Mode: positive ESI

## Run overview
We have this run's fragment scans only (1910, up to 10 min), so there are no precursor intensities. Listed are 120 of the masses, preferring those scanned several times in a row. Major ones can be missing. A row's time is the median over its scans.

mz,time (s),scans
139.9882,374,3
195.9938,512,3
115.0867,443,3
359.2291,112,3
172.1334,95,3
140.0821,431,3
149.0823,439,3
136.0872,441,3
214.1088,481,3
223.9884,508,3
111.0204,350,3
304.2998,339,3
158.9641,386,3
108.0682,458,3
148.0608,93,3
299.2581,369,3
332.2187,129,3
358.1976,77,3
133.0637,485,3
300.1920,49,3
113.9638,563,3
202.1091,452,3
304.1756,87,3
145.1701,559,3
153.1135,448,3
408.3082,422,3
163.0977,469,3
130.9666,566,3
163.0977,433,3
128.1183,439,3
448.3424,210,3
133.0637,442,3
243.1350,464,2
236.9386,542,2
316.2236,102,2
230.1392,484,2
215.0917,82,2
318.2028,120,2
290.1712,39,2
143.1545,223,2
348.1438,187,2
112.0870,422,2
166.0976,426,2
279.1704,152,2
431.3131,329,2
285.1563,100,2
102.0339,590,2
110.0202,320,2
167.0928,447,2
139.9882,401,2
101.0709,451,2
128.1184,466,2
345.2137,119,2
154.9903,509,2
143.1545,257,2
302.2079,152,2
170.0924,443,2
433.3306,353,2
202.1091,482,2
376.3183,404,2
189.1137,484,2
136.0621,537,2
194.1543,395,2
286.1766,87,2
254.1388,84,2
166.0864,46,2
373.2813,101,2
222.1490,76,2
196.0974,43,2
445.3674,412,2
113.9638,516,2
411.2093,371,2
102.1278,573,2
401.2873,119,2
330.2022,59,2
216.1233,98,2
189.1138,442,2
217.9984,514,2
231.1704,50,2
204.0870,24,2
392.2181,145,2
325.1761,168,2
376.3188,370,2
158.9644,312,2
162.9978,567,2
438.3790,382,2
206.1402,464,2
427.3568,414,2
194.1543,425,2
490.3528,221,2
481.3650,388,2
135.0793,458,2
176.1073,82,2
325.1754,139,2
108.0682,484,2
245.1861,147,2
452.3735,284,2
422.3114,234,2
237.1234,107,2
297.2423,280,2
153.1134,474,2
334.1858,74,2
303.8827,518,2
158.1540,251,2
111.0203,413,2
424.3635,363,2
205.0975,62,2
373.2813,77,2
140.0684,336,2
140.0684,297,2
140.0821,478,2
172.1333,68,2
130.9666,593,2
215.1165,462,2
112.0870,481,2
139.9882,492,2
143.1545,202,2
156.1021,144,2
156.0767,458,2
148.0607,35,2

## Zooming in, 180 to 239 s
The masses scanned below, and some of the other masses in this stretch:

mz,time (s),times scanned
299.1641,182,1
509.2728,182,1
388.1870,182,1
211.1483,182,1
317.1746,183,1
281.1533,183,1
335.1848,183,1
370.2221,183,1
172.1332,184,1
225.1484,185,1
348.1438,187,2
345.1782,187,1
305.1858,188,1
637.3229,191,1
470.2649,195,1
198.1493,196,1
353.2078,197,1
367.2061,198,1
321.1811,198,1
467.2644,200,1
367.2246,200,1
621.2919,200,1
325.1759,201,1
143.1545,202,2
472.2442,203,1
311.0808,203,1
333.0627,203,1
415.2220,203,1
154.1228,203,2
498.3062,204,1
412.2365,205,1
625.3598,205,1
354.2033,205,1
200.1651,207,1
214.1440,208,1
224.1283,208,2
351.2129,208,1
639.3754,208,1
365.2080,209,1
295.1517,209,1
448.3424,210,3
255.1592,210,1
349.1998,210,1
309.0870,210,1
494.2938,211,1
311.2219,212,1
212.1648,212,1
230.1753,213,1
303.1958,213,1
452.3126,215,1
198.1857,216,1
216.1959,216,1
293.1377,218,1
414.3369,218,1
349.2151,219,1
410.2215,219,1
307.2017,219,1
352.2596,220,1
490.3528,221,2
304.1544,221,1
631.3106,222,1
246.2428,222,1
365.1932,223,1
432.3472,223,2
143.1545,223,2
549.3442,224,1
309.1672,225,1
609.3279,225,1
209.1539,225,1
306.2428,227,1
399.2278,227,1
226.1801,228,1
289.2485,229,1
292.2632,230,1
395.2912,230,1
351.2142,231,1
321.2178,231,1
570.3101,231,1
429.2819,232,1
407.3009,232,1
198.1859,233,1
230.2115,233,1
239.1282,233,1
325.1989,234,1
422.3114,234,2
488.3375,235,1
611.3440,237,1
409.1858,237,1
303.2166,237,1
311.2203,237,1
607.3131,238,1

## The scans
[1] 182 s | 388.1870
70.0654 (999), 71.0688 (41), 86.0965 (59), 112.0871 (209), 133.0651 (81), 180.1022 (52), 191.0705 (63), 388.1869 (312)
Best ion formula, uncertain: C20H26N3O5+. Another ion of the same compound would help confirm this. Confidence 0.56.
Annotated peaks: 388.1869 = C20H26N3O5+ (precursor) | 191.0705 = C11H11O3+ | 180.1022 = C10H14NO2+ | 133.0651 = C9H9O+ | 112.0871 = C5H10N3+ | 86.0965 = C5H12N+ | 70.0654 = C4H8N+

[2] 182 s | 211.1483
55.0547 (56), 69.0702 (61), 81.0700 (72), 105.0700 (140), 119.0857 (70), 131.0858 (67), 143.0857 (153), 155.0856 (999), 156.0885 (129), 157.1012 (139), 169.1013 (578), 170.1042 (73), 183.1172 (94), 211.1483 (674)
Composition C16H19+; not identified further. Confidence 0.99.
Annotated peaks: 211.1483 = C16H19+ (precursor) | 183.1172 = C14H15+ | 169.1013 = C13H13+ | 157.1012 = C12H13+ | 155.0856 = C12H11+ | 143.0857 = C11H11+ | 131.0858 = C10H11+ | 119.0857 = C9H11+ | 105.0700 = C8H9+ | 81.0700 = C6H9+ | 69.0702 = C5H9+ | 55.0547 = C4H7+

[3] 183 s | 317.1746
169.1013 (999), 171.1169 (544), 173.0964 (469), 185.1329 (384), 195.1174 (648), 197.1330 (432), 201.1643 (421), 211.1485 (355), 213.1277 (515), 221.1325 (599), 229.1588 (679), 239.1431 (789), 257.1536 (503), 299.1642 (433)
Losses from the precursor: H2O to 299.1642, C2H4O2 to 257.1536, C5H8O4 to 185.1329, C6H10O4 to 171.1169. By mass alone: 171.1169 C13H15+, 169.1013 C13H13+.

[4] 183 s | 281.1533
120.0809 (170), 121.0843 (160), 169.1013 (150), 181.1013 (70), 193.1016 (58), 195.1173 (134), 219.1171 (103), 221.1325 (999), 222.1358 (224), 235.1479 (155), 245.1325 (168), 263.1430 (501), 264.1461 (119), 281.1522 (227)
Precursor ion composition C19H21O2+; no structure assigned.
Annotated peaks: 281.1522 = C19H21O2+ (precursor) | 263.1430 = C19H19O+ | 245.1325 = C19H17+ | 235.1479 = C18H19+ | 221.1325 = C17H17+ | 219.1171 = C17H15+ | 195.1173 = C15H15+ | 193.1016 = C15H13+ | 181.1013 = C14H13+ | 169.1013 = C13H13+

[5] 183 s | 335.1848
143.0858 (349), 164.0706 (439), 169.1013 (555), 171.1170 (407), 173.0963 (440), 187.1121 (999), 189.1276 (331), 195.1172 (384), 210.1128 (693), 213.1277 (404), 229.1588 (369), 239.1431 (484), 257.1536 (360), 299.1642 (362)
Losses from the precursor: 2 H2O to 299.1642, C6H10O4 to 189.1276. By mass alone: 171.1170 C13H15+, 169.1013 C13H13+, 143.0858 C11H11+.

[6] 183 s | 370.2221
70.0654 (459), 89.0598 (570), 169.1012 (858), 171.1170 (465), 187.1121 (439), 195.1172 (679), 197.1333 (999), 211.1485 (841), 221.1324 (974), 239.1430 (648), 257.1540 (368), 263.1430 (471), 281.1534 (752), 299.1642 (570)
Composition C19H32NO6+; not identified further. Confidence 0.93.
Annotated peaks: 299.1642 = C19H23O3+ | 281.1534 = C19H21O2+ | 257.1540 = C17H21O2+ | 239.1430 = C17H19O+ | 221.1324 = C17H17+ | 211.1485 = C16H19+ | 197.1333 = C15H17+ | 195.1172 = C15H15+ | 187.1121 = C13H15O+ | 171.1170 = C13H15+ | 169.1012 = C13H13+ | 89.0598 = C4H9O2+

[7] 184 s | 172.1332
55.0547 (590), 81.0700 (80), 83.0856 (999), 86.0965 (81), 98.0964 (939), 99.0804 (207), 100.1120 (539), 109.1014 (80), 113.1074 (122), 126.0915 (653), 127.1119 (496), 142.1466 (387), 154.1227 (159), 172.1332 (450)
C9H18NO2+; most likely C9H17NO2 as [M+H]+. No structure assigned. Confidence 0.81.
Annotated peaks: 172.1332 = C9H18NO2+ (precursor) | 154.1227 = C9H16NO+ | 127.1119 = C8H15O+ | 126.0915 = C7H12NO+ | 109.1014 = C8H13+ | 100.1120 = C6H14N+ | 99.0804 = C6H11O+ | 98.0964 = C6H12N+ | 86.0965 = C5H12N+ | 83.0856 = C6H11+ | 81.0700 = C6H9+ | 55.0547 = C4H7+

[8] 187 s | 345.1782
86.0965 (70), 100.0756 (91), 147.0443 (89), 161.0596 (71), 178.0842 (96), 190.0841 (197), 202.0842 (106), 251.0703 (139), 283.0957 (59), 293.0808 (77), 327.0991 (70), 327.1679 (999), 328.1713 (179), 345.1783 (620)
Best ion formula, uncertain: C17H26N2NaO4+. Confidence 0.51.
Ranked candidates for C17H26N2O4 [M+Na]+: CC(=O)C1CN(CN2CC(C(C)=O)C(C(C)=O)C2)CC1C(C)=O, p=0.06 | 1,5-bis(7-oxoazepan-2-yl)pentane-1,5-dione, O=C1CCCCC(C(=O)CCCC(=O)C2CCCCC(=O)N2)N1, p=0.05 | something else, p=0.89
Annotated peaks: 345.1783 = C17H26N2NaO4+ (precursor) | 327.1679 = C17H24N2NaO3+ | 202.0842 = C10H13NNaO2+ | 190.0841 = C9H13NNaO2+ | 178.0842 = C8H13NNaO2+ | 161.0596 = C10H9O2+ | 147.0443 = C9H7O2+ | 100.0756 = C5H10NO+ | 86.0965 = C5H12N+

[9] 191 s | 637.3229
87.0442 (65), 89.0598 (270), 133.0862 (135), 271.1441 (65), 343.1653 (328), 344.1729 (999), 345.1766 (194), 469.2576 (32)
Best ion formula, uncertain: C34H45N4O8+. Another ion of the same compound would help confirm this. Confidence 0.74.
Annotated peaks: 344.1729 = C19H24N2O4+• | 343.1653 = C19H23N2O4+ | 271.1441 = C16H19N2O2+ | 87.0442 = C4H7O2+

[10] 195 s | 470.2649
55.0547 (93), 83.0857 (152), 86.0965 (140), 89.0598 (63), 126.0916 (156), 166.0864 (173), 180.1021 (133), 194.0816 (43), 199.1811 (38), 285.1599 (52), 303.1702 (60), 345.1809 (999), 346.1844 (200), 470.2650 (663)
Best ion formula, uncertain: C26H36N3O5+. Possibly formed in the source. Confidence 0.87.
Annotated peaks: 470.2650 = C26H36N3O5+ (precursor) | 345.1809 = C19H25N2O4+ | 303.1702 = C17H23N2O3+ | 285.1599 = C17H21N2O2+ | 194.0816 = C10H12NO3+ | 180.1021 = C10H14NO2+ | 166.0864 = C9H12NO2+ | 126.0916 = C7H12NO+ | 86.0965 = C5H12N+ | 83.0857 = C6H11+ | 55.0547 = C4H7+

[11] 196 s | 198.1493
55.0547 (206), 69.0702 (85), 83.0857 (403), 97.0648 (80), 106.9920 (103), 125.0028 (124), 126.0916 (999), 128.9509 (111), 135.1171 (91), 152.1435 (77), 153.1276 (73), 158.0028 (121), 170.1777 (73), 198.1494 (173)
Best ion formula, uncertain: C11H20NO2+. Confidence 0.66.
Annotated peaks: 198.1494 = C11H20NO2+ (precursor) | 153.1276 = C10H17O+ | 152.1435 = C10H18N+ | 135.1171 = C10H15+ | 126.0916 = C7H12NO+ | 97.0648 = C6H9O+ | 83.0857 = C6H11+ | 69.0702 = C5H9+ | 55.0547 = C4H7+

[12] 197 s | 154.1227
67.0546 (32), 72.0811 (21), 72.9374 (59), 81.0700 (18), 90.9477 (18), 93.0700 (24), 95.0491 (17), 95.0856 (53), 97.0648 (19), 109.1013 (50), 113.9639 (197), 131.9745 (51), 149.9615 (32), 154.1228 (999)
Best ion formula, uncertain: C9H16NO+.

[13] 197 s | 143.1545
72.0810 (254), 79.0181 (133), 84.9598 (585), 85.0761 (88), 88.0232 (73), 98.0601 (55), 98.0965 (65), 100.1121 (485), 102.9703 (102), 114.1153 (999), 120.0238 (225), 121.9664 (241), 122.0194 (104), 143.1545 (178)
C8H19N2+; most likely C8H18N2 as [M+H]+. No structure assigned. Confidence 0.73.
Annotated peaks: 143.1545 = C8H19N2+ (precursor) | 100.1121 = C6H14N+ | 98.0965 = C6H12N+ | 85.0761 = C4H9N2+ | 72.0810 = C4H10N+

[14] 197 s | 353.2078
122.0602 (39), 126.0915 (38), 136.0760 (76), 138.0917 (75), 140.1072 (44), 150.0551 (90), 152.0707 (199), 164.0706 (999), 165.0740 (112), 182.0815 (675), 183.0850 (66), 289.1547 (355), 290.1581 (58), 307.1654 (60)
Best ion formula, uncertain: C18H29N2O5+. Another ion of the same compound would help confirm this. Confidence 0.60.
Annotated peaks: 307.1654 = C16H23N2O4+ | 289.1547 = C16H21N2O3+ | 182.0815 = C9H12NO3+ | 164.0706 = C9H10NO2+ | 152.0707 = C8H10NO2+ | 150.0551 = C8H8NO2+ | 140.1072 = C8H14NO+ | 138.0917 = C8H12NO+ | 136.0760 = C8H10NO+

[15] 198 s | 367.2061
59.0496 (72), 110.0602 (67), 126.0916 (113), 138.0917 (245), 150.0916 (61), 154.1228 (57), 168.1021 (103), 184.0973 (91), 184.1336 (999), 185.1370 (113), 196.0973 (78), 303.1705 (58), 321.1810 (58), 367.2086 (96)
By mass alone: 154.1228 C9H16NO+, 150.0916 C9H12NO+, 138.0917 C8H12NO+, 126.0916 C7H12NO+, 110.0602 C6H8NO+, 59.0496 C3H7O+.

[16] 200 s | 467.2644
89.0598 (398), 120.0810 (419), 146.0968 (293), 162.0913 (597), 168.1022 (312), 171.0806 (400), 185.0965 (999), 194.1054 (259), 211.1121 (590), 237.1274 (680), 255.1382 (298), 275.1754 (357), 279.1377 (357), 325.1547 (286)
By mass alone: 146.0968 C10H12N+, 120.0810 C8H10N+, 89.0598 C4H9O2+. Possible markers: 120.0810 (phenylalanine immonium), 89.0598 (polyethylene glycol unit).

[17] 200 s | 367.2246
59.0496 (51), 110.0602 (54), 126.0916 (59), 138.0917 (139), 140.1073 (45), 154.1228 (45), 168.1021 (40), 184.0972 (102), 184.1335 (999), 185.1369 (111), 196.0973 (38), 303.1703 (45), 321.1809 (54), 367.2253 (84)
By mass alone: 138.0917 C8H12NO+, 126.0916 C7H12NO+, 110.0602 C6H8NO+, 59.0496 C3H7O+.

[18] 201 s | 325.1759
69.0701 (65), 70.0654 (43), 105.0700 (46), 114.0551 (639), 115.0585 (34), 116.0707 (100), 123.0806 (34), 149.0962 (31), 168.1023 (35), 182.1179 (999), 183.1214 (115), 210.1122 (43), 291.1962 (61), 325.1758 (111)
Best ion formula, uncertain: C16H25N2O5+. The call may need more than this one scan. Confidence 0.66.
Annotated peaks: 325.1758 = C16H25N2O5+ (precursor) | 210.1122 = C11H16NO3+ | 182.1179 = C10H16NO2+ | 116.0707 = C5H10NO2+ | 114.0551 = C5H8NO2+ | 105.0700 = C8H9+ | 70.0654 = C4H8N+ | 69.0701 = C5H9+

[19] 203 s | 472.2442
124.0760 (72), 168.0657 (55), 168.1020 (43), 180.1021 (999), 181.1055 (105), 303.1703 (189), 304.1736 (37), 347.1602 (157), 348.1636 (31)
C25H34N3O6+; most likely C25H33N3O6 as [M+H]+. No structure assigned. This scan alone may not settle the call. Confidence 0.73.
Annotated peaks: 347.1602 = C18H23N2O5+ | 303.1703 = C17H23N2O3+ | 180.1021 = C10H14NO2+ | 168.1020 = C9H14NO2+ | 168.0657 = C8H10NO3+ | 124.0760 = C7H10NO+

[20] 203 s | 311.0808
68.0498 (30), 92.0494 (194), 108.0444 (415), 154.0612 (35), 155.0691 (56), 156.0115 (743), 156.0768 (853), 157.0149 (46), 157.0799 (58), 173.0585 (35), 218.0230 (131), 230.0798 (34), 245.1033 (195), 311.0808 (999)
Neutral formula C12H14N4O4S ([M+H]+); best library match Sulfadimethoxine, SMILES COc1cc(NS(=O)(=O)c2ccc(N)cc2)nc(OC)n1. Alternative with the same formula: Sulfadoxine (COc1ncnc(NS(=O)(=O)c2ccc(N)cc2)c1OC). Belongs to Benzene and substituted derivatives.
Annotated peaks: 311.0808 = C12H15N4O4S+ (precursor) | 245.1033 = C12H13N4O2+ | 218.0230 = C6H8N3O4S+ | 156.0768 = C6H10N3O2+ | 156.0115 = C6H6NO2S+ | 154.0612 = C6H8N3O2+ | 108.0444 = C6H6NO+ | 92.0494 = C6H6N+

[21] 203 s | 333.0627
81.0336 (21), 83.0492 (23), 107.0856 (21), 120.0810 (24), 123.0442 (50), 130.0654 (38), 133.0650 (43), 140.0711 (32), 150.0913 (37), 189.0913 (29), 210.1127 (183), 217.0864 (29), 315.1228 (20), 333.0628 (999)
Elutes with scan 20, and the two masses fit one molecule, C12H14N4O4S, as [M+H]+ there and [M+Na]+ here. So this ion is probably C12H14N4NaO4S+.
Annotated peaks: 333.0628 = C12H14N4NaO4S+ (precursor) | 150.0913 = C9H12NO+ | 140.0711 = C7H10NO2+ | 133.0650 = C9H9O+ | 130.0654 = C9H8N+ | 123.0442 = C7H7O2+ | 120.0810 = C8H10N+ | 107.0856 = C8H11+ | 83.0492 = C5H7O+ | 81.0336 = C5H5O+

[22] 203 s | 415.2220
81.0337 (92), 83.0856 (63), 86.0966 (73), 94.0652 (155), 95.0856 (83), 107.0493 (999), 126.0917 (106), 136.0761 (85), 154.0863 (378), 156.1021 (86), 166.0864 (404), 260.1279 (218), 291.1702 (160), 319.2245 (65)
C23H31N2O5+; most likely C23H30N2O5 as [M+H]+. No structure assigned. Confidence 0.78.
Annotated peaks: 291.1702 = C16H23N2O3+ | 260.1279 = C15H18NO3+ | 166.0864 = C9H12NO2+ | 156.1021 = C8H14NO2+ | 154.0863 = C8H12NO2+ | 136.0761 = C8H10NO+ | 126.0917 = C7H12NO+ | 107.0493 = C7H7O+ | 95.0856 = C7H11+ | 94.0652 = C6H8N+ | 86.0966 = C5H12N+ | 83.0856 = C6H11+ | 81.0337 = C5H5O+

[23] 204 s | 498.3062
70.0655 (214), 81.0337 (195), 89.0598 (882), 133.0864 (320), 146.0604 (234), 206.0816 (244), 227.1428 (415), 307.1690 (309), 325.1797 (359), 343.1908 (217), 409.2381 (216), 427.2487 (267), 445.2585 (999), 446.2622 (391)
Best ion formula, uncertain: C26H44NO8+. Confidence 0.80.
Annotated peaks: 445.2585 = C26H37O6+ | 427.2487 = C26H35O5+ | 409.2381 = C26H33O4+ | 227.1428 = C16H19O+ | 206.0816 = C11H12NO3+ | 133.0864 = C6H13O3+ | 89.0598 = C4H9O2+ | 81.0337 = C5H5O+

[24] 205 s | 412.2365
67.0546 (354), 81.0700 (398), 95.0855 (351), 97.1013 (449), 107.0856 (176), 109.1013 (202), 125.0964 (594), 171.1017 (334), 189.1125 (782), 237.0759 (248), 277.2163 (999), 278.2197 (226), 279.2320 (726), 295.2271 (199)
Best ion formula, uncertain: C18H38NO7S+. This scan alone may not settle the call. Confidence 0.71.
Annotated peaks: 189.1125 = C9H17O4+ | 171.1017 = C9H15O3+ | 125.0964 = C8H13O+ | 109.1013 = C8H13+ | 107.0856 = C8H11+ | 97.1013 = C7H13+ | 95.0855 = C7H11+ | 81.0700 = C6H9+ | 67.0546 = C5H7+

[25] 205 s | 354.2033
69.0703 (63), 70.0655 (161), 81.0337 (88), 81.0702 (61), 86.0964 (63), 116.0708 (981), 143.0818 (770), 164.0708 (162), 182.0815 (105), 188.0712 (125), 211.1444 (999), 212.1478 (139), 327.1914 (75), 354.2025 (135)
By mass alone: 143.0818 C6H11N2O2+, 116.0708 C5H10NO2+, 86.0964 C5H12N+, 81.0702 C6H9+, 81.0337 C5H5O+, 70.0655 C4H8N+, 69.0703 C5H9+. Possible markers: 70.0655 (proline immonium).

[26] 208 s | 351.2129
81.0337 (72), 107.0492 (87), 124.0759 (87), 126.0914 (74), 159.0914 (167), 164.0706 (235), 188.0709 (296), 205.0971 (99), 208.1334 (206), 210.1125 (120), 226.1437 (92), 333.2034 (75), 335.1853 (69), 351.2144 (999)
Losses from the precursor: H2O to 333.2034. By mass alone: 126.0914 C7H12NO+, 124.0759 C7H10NO+, 107.0492 C7H7O+, 81.0337 C5H5O+.

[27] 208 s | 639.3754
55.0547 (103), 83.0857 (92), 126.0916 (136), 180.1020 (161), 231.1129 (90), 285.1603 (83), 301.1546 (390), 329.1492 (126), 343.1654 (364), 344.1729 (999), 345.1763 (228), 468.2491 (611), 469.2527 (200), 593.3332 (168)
Best ion formula, uncertain: C35H51N4O7+. Confidence 0.77. Likely class: Tetrapyrroles and derivatives.
Annotated peaks: 593.3332 = C33H45N4O6+ | 468.2491 = C26H34N3O5+ | 344.1729 = C19H24N2O4+• | 343.1654 = C19H23N2O4+ | 329.1492 = C18H21N2O4+ | 301.1546 = C17H21N2O3+ | 285.1603 = C17H21N2O2+ | 231.1129 = C13H15N2O2+ | 180.1020 = C10H14NO2+ | 126.0916 = C7H12NO+ | 83.0857 = C6H11+ | 55.0547 = C4H7+

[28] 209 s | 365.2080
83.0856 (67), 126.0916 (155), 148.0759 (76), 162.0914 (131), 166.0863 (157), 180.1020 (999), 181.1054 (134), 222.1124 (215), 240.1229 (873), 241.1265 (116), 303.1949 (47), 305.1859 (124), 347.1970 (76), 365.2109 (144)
Best ion formula, uncertain: C19H29N2O5+. This scan alone may not settle the call. Confidence 0.64.
Annotated peaks: 365.2109 = C19H29N2O5+ (precursor) | 347.1970 = C19H27N2O4+ | 305.1859 = C17H25N2O3+ | 240.1229 = C12H18NO4+ | 222.1124 = C12H16NO3+ | 180.1020 = C10H14NO2+ | 166.0863 = C9H12NO2+ | 162.0914 = C10H12NO+ | 148.0759 = C9H10NO+ | 126.0916 = C7H12NO+ | 83.0856 = C6H11+

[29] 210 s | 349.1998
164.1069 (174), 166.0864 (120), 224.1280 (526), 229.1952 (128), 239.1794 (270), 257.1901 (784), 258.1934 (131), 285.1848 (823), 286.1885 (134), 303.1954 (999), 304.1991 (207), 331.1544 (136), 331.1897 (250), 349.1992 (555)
Best ion formula, uncertain: C18H30NaO5+. Another ion of the same compound would help confirm this.

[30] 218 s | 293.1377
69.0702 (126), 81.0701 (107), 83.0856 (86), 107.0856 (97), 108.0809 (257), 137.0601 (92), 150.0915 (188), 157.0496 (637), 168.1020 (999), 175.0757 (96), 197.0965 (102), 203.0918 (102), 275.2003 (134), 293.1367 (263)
By mass alone: 150.0915 C9H12NO+, 137.0601 C8H9O2+, 108.0809 C7H10N+, 107.0856 C8H11+, 83.0856 C6H11+, 81.0701 C6H9+, 69.0702 C5H9+.

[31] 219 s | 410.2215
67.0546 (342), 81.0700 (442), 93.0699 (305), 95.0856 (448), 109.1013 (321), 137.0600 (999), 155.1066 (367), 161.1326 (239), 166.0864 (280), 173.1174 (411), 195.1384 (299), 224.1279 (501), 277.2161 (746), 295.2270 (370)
By mass alone: 173.1174 C9H17O3+, 161.1326 C12H17+, 155.1066 C9H15O2+, 137.0600 C8H9O2+, 109.1013 C8H13+, 95.0856 C7H11+, 93.0699 C7H9+, 81.0700 C6H9+, 67.0546 C5H7+.

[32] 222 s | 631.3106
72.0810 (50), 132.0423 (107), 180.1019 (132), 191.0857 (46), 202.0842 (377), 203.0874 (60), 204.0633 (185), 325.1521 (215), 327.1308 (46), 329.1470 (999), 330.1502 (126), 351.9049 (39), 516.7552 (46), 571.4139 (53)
Best ion formula, uncertain: C33H44N4NaO7+. Confidence 0.51.
Ranked candidates for C33H44N4O7 [M+Na]+: CCC1=C(C)C(Cc2[nH]c(Cc3[nH]c(CC4NC(=O)C(C)=C4CCO)c(C)c3CCC(=O)O)c(CCC(=O)O)c2C)NC1=O, p=0.25 | something else, p=0.75
Annotated peaks: 204.0633 = C9H11NNaO3+ | 202.0842 = C10H13NNaO2+ | 191.0857 = C15H11+ | 180.1019 = C10H14NO2+ | 132.0423 = C6H7NNaO+ | 72.0810 = C4H10N+

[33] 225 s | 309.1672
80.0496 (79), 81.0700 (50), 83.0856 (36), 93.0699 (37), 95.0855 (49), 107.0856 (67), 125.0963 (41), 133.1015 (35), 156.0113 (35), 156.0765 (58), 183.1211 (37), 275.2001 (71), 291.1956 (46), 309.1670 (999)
By mass alone: 156.0765 C6H10N3O2+, 133.1015 C10H13+, 125.0963 C8H13O+, 107.0856 C8H11+, 95.0855 C7H11+, 93.0699 C7H9+, 83.0856 C6H11+, 81.0700 C6H9+, 80.0496 C5H6N+.

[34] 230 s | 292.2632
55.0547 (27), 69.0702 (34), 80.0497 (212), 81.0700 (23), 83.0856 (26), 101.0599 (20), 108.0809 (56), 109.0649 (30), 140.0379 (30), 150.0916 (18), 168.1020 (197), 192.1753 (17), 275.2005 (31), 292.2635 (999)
Best ion formula, uncertain: C19H34NO+. Confidence 0.65.
Ranked candidates for C19H34NO [M]+: OCCCCCCCCCCCCCC[n+]1ccccc1 (in silico), p=0.11 | 1-pyridin-1-ium-1-yltetradecan-2-ol, CCCCCCCCCCCCC(O)C[n+]1ccccc1, p=0.05 | something else, p=0.84
Annotated peaks: 292.2635 = C19H34NO+ (precursor) | 192.1753 = C13H22N+ | 150.0916 = C9H12NO+ | 109.0649 = C7H9O+ | 108.0809 = C7H10N+ | 83.0856 = C6H11+ | 81.0700 = C6H9+ | 80.0497 = C5H6N+ | 69.0702 = C5H9+ | 55.0547 = C4H7+

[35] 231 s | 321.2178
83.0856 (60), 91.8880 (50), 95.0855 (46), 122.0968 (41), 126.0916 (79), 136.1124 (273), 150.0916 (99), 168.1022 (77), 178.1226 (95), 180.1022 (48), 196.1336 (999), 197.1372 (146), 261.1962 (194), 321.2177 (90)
Best ion formula, uncertain: C18H29N2O3+. Confidence 0.81.
Annotated peaks: 321.2177 = C18H29N2O3+ (precursor) | 261.1962 = C16H25N2O+ | 196.1336 = C11H18NO2+ | 180.1022 = C10H14NO2+ | 178.1226 = C11H16NO+ | 168.1022 = C9H14NO2+ | 150.0916 = C9H12NO+ | 136.1124 = C9H14N+ | 126.0916 = C7H12NO+ | 122.0968 = C8H12N+ | 95.0855 = C7H11+ | 83.0856 = C6H11+

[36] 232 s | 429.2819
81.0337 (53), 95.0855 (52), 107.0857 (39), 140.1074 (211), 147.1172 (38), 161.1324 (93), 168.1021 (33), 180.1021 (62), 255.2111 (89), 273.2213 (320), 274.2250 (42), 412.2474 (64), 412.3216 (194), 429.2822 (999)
C21H42NaO7+; most likely C21H42O7 as [M+Na]+. No structure assigned. Another ion of the same compound would help confirm this. Confidence 0.71.
Annotated peaks: 429.2822 = C21H42NaO7+ (precursor) | 273.2213 = C19H29O+ | 255.2111 = C19H27+ | 161.1324 = C12H17+ | 147.1172 = C11H15+ | 107.0857 = C8H11+ | 95.0855 = C7H11+ | 81.0337 = C5H5O+

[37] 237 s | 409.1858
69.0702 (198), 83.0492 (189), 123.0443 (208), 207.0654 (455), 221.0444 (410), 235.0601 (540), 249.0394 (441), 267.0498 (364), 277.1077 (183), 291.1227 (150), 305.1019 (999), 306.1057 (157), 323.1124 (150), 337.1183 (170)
C21H29O8+; most likely C21H28O8 as [M+H]+. No structure assigned. Confidence 0.90.
Annotated peaks: 323.1124 = C16H19O7+ | 305.1019 = C16H17O6+ | 291.1227 = C16H19O5+ | 277.1077 = C15H17O5+ | 267.0498 = C12H11O7+ | 249.0394 = C12H9O6+ | 235.0601 = C12H11O5+ | 221.0444 = C11H9O5+ | 207.0654 = C11H11O4+ | 123.0443 = C7H7O2+ | 83.0492 = C5H7O+ | 69.0702 = C5H9+

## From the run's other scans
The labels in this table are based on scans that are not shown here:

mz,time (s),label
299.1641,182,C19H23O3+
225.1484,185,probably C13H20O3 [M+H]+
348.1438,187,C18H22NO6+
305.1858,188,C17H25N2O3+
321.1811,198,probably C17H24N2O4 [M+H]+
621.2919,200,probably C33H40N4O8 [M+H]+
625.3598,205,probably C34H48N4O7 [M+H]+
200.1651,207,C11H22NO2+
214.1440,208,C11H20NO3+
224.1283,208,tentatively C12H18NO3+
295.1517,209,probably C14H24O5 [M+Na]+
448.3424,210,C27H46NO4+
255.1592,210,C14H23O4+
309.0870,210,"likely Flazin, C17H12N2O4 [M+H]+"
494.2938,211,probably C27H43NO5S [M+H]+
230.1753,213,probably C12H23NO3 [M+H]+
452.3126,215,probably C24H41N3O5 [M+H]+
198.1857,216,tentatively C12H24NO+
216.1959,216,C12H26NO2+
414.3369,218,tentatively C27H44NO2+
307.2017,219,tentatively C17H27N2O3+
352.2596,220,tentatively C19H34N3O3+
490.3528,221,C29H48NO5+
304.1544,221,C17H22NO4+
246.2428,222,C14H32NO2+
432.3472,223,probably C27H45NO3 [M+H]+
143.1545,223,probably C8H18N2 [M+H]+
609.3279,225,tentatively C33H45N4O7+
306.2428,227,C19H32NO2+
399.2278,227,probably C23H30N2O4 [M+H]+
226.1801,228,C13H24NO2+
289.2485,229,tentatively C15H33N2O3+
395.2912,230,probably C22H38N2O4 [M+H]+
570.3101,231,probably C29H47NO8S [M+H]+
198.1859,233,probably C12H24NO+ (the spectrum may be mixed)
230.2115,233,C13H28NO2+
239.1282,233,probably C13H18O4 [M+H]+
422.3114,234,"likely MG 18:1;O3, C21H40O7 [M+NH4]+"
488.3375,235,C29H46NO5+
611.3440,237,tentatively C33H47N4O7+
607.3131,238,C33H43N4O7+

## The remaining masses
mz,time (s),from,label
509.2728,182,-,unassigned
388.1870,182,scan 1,tentatively C20H26N3O5+
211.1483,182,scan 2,C16H19+
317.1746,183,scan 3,unassigned
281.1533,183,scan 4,C19H21O2+
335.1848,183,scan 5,unassigned
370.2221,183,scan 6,C19H32NO6+
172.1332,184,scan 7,probably C9H17NO2 [M+H]+
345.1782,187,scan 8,tentatively C17H26N2NaO4+
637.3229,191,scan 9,tentatively C34H45N4O8+
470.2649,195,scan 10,tentatively C26H36N3O5+
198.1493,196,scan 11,tentatively C11H20NO2+
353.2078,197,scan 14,tentatively C18H29N2O5+
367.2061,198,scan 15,unassigned
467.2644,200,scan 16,unassigned
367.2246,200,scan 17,unassigned
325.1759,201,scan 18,tentatively C16H25N2O5+
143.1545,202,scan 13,probably C8H18N2 [M+H]+
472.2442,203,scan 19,probably C25H33N3O6 [M+H]+
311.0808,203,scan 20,"putatively Sulfadimethoxine or an isomer, C12H14N4O4S [M+H]+, often an added standard"
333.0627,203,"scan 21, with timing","probably [M+Na]+ of the molecule that gives 311.0808 (putatively Sulfadimethoxine or an isomer), often an added standard"
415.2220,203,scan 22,probably C23H30N2O5 [M+H]+
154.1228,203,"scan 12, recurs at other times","tentatively C9H16NO+ (perhaps background, or a peak's tail)"
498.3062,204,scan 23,tentatively C26H44NO8+
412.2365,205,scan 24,tentatively C18H38NO7S+
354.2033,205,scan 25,unassigned
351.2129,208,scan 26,unassigned
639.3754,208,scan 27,tentatively C35H51N4O7+
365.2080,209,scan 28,tentatively C19H29N2O5+
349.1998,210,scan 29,tentatively C18H30NaO5+
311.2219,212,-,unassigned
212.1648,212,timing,probably [M+H-H2O]+ of the molecule that gives 230.1753 (C12H23NO3)
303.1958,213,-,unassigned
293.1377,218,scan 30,unassigned
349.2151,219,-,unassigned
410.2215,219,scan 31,unassigned
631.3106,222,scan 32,tentatively C33H44N4NaO7+
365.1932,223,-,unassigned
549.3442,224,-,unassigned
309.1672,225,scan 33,unassigned
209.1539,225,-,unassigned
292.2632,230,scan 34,tentatively C19H34NO+
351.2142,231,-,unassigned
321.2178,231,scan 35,tentatively C18H29N2O3+
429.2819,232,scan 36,probably C21H42O7 [M+Na]+
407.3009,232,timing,probably [M+H]+ of the molecule that gives 429.2819 (C21H42O7)
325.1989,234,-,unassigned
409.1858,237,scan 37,probably C21H28O8 [M+H]+
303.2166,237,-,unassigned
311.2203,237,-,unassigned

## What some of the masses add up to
- At 203 s, 2 masses probably come from one molecule, putatively Sulfadimethoxine or an isomer (C12H14N4O4S), often an added standard: 311.0808 [M+H]+ and 333.0627 [M+Na]+.
- At 213 s, 2 masses probably come from one molecule, C12H23NO3: 230.1753 [M+H]+ and 212.1648 [M+H-H2O]+.
- At 232 s, 2 masses probably come from one molecule, C21H42O7: 429.2819 [M+Na]+ and 407.3009 [M+H]+.